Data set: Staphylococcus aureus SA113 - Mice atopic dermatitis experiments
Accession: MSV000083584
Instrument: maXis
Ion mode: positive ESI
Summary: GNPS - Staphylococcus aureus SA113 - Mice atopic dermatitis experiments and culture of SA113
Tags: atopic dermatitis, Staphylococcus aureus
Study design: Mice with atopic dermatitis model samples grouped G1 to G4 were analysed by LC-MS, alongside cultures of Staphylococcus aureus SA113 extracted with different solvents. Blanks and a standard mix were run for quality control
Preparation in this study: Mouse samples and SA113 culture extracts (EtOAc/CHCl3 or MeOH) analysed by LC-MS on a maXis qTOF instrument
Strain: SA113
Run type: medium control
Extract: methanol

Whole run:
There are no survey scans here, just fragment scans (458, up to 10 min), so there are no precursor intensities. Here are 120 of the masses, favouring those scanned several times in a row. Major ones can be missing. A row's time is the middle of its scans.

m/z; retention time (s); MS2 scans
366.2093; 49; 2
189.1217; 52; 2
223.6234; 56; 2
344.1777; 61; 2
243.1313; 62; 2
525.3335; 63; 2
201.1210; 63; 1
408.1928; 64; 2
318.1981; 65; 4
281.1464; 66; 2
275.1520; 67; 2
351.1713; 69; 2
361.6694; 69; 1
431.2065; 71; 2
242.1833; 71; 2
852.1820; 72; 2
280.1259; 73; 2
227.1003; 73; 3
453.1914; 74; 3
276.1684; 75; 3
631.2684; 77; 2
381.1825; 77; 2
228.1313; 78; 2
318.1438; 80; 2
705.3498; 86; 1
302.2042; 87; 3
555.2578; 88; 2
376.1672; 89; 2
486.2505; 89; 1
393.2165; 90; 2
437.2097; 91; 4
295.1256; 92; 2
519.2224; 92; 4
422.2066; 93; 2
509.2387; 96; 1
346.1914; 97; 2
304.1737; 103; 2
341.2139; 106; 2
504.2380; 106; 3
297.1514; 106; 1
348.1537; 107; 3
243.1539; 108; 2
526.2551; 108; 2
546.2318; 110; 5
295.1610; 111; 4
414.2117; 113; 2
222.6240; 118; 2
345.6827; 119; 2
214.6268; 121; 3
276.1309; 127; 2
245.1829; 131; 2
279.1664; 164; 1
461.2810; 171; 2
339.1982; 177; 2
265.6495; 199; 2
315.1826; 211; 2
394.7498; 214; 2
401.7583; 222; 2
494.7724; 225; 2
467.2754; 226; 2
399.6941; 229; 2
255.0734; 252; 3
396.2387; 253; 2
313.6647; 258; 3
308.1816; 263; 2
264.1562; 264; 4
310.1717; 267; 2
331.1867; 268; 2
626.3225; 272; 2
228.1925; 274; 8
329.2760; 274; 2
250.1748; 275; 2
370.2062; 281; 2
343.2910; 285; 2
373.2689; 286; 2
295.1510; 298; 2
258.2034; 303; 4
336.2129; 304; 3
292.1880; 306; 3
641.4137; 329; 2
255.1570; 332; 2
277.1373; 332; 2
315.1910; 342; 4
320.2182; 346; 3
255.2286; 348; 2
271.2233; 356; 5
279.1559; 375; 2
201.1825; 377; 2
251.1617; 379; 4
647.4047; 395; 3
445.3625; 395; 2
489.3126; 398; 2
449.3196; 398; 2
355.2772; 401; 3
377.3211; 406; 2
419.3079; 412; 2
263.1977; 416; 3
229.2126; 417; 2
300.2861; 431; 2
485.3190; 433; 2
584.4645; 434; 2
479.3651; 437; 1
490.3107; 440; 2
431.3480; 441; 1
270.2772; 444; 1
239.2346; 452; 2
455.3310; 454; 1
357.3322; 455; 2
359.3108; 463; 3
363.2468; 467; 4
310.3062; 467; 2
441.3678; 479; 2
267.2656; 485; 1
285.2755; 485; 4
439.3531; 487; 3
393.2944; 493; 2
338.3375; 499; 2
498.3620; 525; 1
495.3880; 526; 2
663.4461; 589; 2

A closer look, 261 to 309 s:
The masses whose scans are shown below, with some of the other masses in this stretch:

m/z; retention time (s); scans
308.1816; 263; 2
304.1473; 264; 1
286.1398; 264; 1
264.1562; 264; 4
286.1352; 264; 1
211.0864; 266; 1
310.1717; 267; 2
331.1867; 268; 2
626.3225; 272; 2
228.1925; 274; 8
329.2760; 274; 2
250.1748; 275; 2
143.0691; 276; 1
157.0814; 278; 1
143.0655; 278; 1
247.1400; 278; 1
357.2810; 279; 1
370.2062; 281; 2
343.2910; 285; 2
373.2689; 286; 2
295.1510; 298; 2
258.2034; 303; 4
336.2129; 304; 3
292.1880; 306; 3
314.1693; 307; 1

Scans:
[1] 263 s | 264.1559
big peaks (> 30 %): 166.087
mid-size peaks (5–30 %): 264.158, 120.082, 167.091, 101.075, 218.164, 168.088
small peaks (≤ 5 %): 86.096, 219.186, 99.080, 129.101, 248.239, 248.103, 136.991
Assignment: Low-mass fragments fit 120.082 C8H10N+. Formula candidates: C15H22NO3+, score 0.38.

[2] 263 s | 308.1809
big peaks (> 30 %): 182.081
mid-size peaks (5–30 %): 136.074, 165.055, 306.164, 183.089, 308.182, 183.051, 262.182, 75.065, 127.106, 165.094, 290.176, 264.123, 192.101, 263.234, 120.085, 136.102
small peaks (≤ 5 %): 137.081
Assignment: Tentatively Tyr-C8:0, CCCCCCCC(=O)NC(Cc1ccc(O)cc1)C(=O)O or a related isomer (C17H25NO4, [M+H]+).
Possible structures for C17H25NO4 [M+H]+ (probability): Tyr-C8:0, CCCCCCCC(=O)NC(Cc1ccc(O)cc1)C(=O)O (0.45) | not listed (0.55)
Fragment ions: 290.176 C17H24NO3+ (loss of H2O) | 264.123 C14H18NO4+ (loss of C3H8) | 262.182 C16H24NO2+ (loss of CH2O2) | 192.101 C11H14NO2+ (loss of C6H12O2) | 182.081 C9H12NO3+ (loss of C8H14O) | 165.055 C9H9O3+ (loss of C8H17NO) | 137.081 C5H13O4+ (loss of C12H13N) | 136.074 C8H10NO+ (loss of C9H16O3)

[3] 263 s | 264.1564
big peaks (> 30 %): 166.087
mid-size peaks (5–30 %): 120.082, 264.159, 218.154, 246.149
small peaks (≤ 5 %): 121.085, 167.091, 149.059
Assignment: Tentatively Phe-C6:0, CCCCCC(=O)NC(Cc1ccccc1)C(=O)O (C15H21NO3, [M+H]+). Class: Carboxylic acids and derivatives.
Possible structures for C15H21NO3 [M+H]+ (probability): Phe-C6:0, CCCCCC(=O)NC(Cc1ccccc1)C(=O)O (0.64) | 2-(4-methylpentanoylamino)-3-phenylpropanoic acid, CC(C)CCC(=O)NC(Cc1ccccc1)C(=O)O (0.07) | not listed (0.29)
Fragment ions: 264.159 C15H22NO3+ precursor | 246.149 C15H20NO2+ (loss of H2O) | 218.154 C14H20NO+ (loss of CH2O2) | 166.087 C9H12NO2+ (loss of C6H10O) | 120.082 C8H10N+ (loss of C7H12O3)

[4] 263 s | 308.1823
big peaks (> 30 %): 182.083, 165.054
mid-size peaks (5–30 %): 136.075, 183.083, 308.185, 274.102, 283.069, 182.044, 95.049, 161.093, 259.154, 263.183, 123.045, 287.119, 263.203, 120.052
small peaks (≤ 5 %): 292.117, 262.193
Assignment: Tentatively Tyr-C8:0, CCCCCCCC(=O)NC(Cc1ccc(O)cc1)C(=O)O (C17H25NO4, [M+H]+). Class: Carboxylic acids and derivatives.
Possible structures for C17H25NO4 [M+H]+ (probability): Tyr-C8:0, CCCCCCCC(=O)NC(Cc1ccc(O)cc1)C(=O)O (0.70) | not listed (0.30)
Fragment ions: 308.185 C17H26NO4+ precursor | 182.083 C9H12NO3+ (loss of C8H14O) | 182.044 C8H8NO4+ (loss of C9H18) | 165.054 C9H9O3+ (loss of C8H17NO) | 136.075 C8H10NO+ (loss of C9H16O3) | 123.045 C7H7O2+ (loss of C10H19NO2) | 95.049 C6H7O+

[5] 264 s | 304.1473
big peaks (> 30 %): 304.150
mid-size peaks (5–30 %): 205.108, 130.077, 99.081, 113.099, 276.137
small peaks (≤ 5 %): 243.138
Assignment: C15H23NNaO4+; most likely C15H23NO4 as [M+Na]+. No structure assigned. Another ion of the same compound would help confirm this.
Fragment ions: 304.150 C15H23NNaO4+ precursor | 243.138 C14H20NaO2+ (loss of CH3NO2) | 99.081 C6H11O+

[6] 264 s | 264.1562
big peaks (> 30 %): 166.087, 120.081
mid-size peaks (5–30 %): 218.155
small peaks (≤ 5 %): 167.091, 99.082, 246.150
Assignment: Tentatively Phe-C6:0, CCCCCC(=O)NC(Cc1ccccc1)C(=O)O (C15H21NO3, [M+H]+). Class: Carboxylic acids and derivatives.
Possible structures for C15H21NO3 [M+H]+ (probability): Phe-C6:0, CCCCCC(=O)NC(Cc1ccccc1)C(=O)O (0.64) | 2-(4-methylpentanoylamino)-3-phenylpropanoic acid, CC(C)CCC(=O)NC(Cc1ccccc1)C(=O)O (0.07) | not listed (0.29)
Fragment ions: 218.155 C14H20NO+ (loss of CH2O2) | 166.087 C9H12NO2+ (loss of C6H10O) | 120.081 C8H10N+ (loss of C7H12O3)

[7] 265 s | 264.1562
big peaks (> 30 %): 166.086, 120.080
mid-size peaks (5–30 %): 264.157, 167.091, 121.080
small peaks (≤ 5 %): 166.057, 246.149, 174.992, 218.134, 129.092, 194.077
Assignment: Tentatively Phe-C6:0, CCCCCC(=O)NC(Cc1ccccc1)C(=O)O (C15H21NO3, [M+H]+). Class: Carboxylic acids and derivatives.
Possible structures for C15H21NO3 [M+H]+ (probability): Phe-C6:0, CCCCCC(=O)NC(Cc1ccccc1)C(=O)O (0.64) | 2-(4-methylpentanoylamino)-3-phenylpropanoic acid, CC(C)CCC(=O)NC(Cc1ccccc1)C(=O)O (0.07) | not listed (0.29)
Fragment ions: 264.157 C15H22NO3+ precursor | 166.086 C9H12NO2+ (loss of C6H10O) | 120.080 C8H10N+ (loss of C7H12O3)

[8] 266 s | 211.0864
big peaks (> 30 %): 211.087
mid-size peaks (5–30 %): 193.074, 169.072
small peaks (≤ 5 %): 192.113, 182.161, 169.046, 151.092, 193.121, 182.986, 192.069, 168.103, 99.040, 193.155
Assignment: Tentative composition C13H11N2O+.

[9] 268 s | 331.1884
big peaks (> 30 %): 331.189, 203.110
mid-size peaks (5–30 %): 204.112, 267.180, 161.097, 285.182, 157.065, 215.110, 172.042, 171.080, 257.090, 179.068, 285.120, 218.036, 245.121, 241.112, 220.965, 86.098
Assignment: Tentative composition C20H27O4+.

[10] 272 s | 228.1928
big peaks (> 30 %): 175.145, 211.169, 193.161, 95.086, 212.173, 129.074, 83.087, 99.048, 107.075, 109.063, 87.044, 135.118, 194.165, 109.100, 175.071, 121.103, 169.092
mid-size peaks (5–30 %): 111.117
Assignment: Tentative composition C13H26NO2+.

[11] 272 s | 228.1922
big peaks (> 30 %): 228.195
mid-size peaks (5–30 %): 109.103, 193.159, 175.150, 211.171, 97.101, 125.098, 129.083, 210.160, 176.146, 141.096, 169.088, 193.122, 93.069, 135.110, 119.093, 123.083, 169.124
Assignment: Tentative composition C13H26NO2+.
Fragment ions: 228.195 C13H26NO2+ precursor | 211.171 C13H23O2+ (loss of NH3) | 193.159 C13H21O+ (loss of H2O + NH3) | 175.150 C13H19+ (loss of 2 H2O + NH3) | 169.124 C10H17O2+ (loss of C3H9N) | 125.098 C8H13O+ (loss of C5H13NO) | 109.103 C8H13+ (loss of C5H13NO2) | 97.101 C7H13+ (loss of C6H13NO2) | 93.069 C7H9+

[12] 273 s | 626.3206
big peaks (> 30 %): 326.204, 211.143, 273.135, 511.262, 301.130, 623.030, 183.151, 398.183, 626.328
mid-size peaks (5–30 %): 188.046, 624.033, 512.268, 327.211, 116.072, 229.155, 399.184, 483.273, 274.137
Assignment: C31H44N7O7+; most likely C31H43N7O7 as [M+H]+. No structure assigned.
Fragment ions: 626.328 C31H44N7O7+ precursor | 326.204 C11H28N5O6+ | 229.155 C11H21N2O3+ | 188.046 C9H6N3O2+ | 183.151 C10H19N2O+ | 116.072 C5H10NO2+

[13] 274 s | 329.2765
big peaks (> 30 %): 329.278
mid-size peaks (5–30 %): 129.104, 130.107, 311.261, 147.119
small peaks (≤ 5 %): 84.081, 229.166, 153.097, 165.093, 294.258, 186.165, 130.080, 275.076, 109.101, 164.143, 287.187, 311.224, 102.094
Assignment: Low-mass fragments fit 129.104 C6H13N2O+, 84.081 C5H10N+.

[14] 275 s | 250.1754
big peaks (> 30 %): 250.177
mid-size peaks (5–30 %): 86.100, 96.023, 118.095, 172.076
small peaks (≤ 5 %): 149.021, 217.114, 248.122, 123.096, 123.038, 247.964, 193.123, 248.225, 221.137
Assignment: Composition C13H25NNaO2+; not identified further. Another ion of the same compound would help confirm this.

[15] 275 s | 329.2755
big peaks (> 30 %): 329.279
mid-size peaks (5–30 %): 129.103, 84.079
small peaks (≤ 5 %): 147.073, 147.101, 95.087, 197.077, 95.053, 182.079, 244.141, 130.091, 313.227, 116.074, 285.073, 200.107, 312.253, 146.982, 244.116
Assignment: Tentative composition C18H37N2O3+.

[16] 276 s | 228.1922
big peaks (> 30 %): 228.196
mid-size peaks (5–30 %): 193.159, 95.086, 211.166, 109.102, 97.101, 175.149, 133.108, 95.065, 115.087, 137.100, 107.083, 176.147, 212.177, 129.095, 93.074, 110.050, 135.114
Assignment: Tentative composition C13H26NO2+.
Fragment ions: 228.196 C13H26NO2+ precursor | 193.159 C13H21O+ (loss of H2O + NH3) | 175.149 C13H19+ (loss of 2 H2O + NH3) | 109.102 C8H13+ (loss of C5H13NO2) | 97.101 C7H13+ (loss of C6H13NO2) | 95.086 C7H11+ (loss of C6H15NO2)

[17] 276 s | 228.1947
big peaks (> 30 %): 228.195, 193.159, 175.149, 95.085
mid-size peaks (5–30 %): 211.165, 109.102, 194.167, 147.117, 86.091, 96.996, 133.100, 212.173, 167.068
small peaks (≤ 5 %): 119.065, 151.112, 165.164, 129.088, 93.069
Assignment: Composition C13H26NO2+; not identified further. Class: Fatty Acyls. This scan alone may not settle the call.
Fragment ions: 228.195 C13H26NO2+ precursor | 193.159 C13H21O+ (loss of H2O + NH3) | 175.149 C13H19+ (loss of 2 H2O + NH3) | 165.164 C12H21+ (loss of CH5NO2) | 151.112 C10H15O+ | 147.117 C11H15+ | 133.100 C10H13+ | 109.102 C8H13+ (loss of C5H13NO2) | 95.085 C7H11+ (loss of C6H15NO2) | 93.069 C7H9+

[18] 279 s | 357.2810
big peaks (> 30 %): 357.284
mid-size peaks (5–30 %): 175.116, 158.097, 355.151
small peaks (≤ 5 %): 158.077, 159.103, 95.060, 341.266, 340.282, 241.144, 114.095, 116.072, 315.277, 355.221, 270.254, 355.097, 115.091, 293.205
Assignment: Low-mass fragments fit 116.072 C5H10NO2+.

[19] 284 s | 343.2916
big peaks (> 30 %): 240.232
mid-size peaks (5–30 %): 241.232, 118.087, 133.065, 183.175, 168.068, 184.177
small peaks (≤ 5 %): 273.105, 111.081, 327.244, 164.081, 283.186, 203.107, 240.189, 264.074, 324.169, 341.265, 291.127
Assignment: Tentative composition C19H39N2O3+.
Fragment ions: 240.232 C15H30NO+ (loss of C4H9NO2) | 183.175 C12H23O+ (loss of C7H16N2O2) | 133.065 C9H9O+ | 118.087 C5H12NO2+ | 111.081 C7H11O+

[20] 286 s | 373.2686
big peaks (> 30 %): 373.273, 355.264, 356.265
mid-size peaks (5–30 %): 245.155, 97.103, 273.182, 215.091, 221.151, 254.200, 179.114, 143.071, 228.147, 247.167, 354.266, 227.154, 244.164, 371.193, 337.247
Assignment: Tentative composition C24H37O3+.

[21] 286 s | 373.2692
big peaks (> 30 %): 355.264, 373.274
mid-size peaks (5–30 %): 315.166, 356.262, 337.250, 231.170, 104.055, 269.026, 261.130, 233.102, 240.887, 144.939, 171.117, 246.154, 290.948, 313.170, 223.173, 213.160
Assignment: Tentative composition C24H37O3+.

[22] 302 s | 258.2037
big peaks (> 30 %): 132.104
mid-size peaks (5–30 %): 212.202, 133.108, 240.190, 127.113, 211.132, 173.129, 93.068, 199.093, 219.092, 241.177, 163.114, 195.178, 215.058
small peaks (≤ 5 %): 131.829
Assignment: C14H28NO3+; most likely C14H27NO3 as [M+H]+. No structure assigned. Much of the strong signal is not assigned to this ion.

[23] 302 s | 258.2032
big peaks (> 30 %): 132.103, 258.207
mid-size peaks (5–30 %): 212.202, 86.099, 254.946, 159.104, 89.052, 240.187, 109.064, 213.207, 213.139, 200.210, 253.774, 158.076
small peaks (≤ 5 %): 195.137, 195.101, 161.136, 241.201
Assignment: C14H28NO3+; most likely C14H27NO3 as [M+H]+. No structure assigned. Class: Carboxylic acids and derivatives. This scan alone may not settle the call.
Fragment ions: 258.207 C14H28NO3+ precursor | 212.202 C13H26NO+ (loss of CH2O2) | 195.137 C12H19O2+ | 132.103 C6H14NO2+ (loss of C8H14O) | 109.064 C7H9O+

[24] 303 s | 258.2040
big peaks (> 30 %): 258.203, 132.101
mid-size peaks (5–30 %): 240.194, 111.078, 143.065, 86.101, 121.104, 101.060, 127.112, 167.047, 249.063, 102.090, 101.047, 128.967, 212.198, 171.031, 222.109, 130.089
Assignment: Losses from the precursor: H2O to 240.194. Formula candidates: C14H28NO3+, score 0.91. If right, neutral C14H27NO3, [M+H]+. Assuming C14H28NO3+: fragment formulas: 240.194 C14H26NO2+, 132.101 C6H14NO2+, 127.112 C8H15O+, 102.090 C5H12NO+, 101.060 C5H9O2+.

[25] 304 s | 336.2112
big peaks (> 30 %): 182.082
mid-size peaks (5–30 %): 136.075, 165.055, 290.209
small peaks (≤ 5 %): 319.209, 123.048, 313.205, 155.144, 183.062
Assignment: Likely C10:0 N-Acyl Tyrosine, CCCCCCCCCC(=O)NC(Cc1ccc(O)cc1)C(=O)O (C19H29NO4, [M+H]+). This scan alone may not settle the call.
Possible structures for C19H29NO4 [M+H]+ (probability): C10:0 N-Acyl Tyrosine, CCCCCCCCCC(=O)NC(Cc1ccc(O)cc1)C(=O)O (0.71) | not listed (0.29)
Fragment ions: 182.082 C9H12NO3+ (loss of C10H18O) | 165.055 C9H9O3+ (loss of C10H21NO) | 136.075 C8H10NO+ tyrosine immonium

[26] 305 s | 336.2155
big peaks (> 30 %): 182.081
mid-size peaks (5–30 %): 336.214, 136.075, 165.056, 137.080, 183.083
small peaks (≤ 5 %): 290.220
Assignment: Tentatively C10:0 N-Acyl Tyrosine, CCCCCCCCCC(=O)NC(Cc1ccc(O)cc1)C(=O)O (C19H29NO4, [M+H]+). Class: Carboxylic acids and derivatives.
Possible structures for C19H29NO4 [M+H]+ (probability): C10:0 N-Acyl Tyrosine, CCCCCCCCCC(=O)NC(Cc1ccc(O)cc1)C(=O)O (0.61) | not listed (0.39)
Fragment ions: 336.214 C19H30NO4+ precursor | 182.081 C9H12NO3+ (loss of C10H18O) | 165.056 C9H9O3+ (loss of C10H21NO) | 137.080 C5H13O4+ (loss of C14H17N) | 136.075 C8H10NO+

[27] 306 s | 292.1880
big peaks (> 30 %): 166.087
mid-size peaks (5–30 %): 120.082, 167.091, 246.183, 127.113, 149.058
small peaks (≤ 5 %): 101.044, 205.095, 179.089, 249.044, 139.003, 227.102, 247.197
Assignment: Formula candidates: C17H26NO3+, score 0.92. If right, neutral C17H25NO3, [M+H]+. Assuming C17H26NO3+: fragment formulas: 166.087 C9H12NO2+, 127.113 C8H15O+, 120.082 C8H10N+. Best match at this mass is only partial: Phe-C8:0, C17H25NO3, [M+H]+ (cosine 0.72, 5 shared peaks).

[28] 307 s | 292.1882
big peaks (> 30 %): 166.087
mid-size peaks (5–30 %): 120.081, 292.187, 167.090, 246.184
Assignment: Formula candidates: C17H26NO3+, score 0.94. If right, neutral C17H25NO3, [M+H]+. Assuming C17H26NO3+: assigned ions: 246.184 C16H24NO+, 166.087 C9H12NO2+, 120.081 C8H10N+. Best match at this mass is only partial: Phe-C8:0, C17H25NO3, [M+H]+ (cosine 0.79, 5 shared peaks).

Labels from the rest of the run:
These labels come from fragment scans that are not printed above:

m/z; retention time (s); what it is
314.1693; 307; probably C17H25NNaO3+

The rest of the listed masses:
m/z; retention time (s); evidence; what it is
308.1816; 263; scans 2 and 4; tentatively Tyr-C8:0 or an isomer, C17H25NO4 [M+H]+
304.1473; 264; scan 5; probably C15H23NO4 [M+Na]+
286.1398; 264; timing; probably [M+Na]+ of the molecule that gives 264.1562 (tentatively Phe-C6:0)
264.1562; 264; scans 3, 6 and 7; tentatively Phe-C6:0, C15H21NO3 [M+H]+
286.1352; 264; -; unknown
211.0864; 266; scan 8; tentatively C13H11N2O+
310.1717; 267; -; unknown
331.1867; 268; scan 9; tentatively C20H27O4+
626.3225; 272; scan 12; probably C31H43N7O7 [M+H]+
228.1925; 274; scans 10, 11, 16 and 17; tentatively C13H26NO2+
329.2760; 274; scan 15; tentatively C18H37N2O3+
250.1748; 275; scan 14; probably C13H25NNaO2+
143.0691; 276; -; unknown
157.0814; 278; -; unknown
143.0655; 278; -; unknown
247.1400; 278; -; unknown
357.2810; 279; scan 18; unknown
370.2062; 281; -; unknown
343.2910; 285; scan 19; tentatively C19H39N2O3+
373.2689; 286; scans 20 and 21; tentatively C24H37O3+
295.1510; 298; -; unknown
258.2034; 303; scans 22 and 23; probably C14H27NO3 [M+H]+ (the spectrum may be mixed)
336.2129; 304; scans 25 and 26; likely C10:0 N-Acyl Tyrosine, C19H29NO4 [M+H]+
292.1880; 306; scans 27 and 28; unknown

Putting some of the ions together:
- At 264 s, 2 masses probably come from one molecule, tentatively Phe-C6:0 (C15H21NO3): 264.1562 [M+H]+ and 286.1398 [M+Na]+.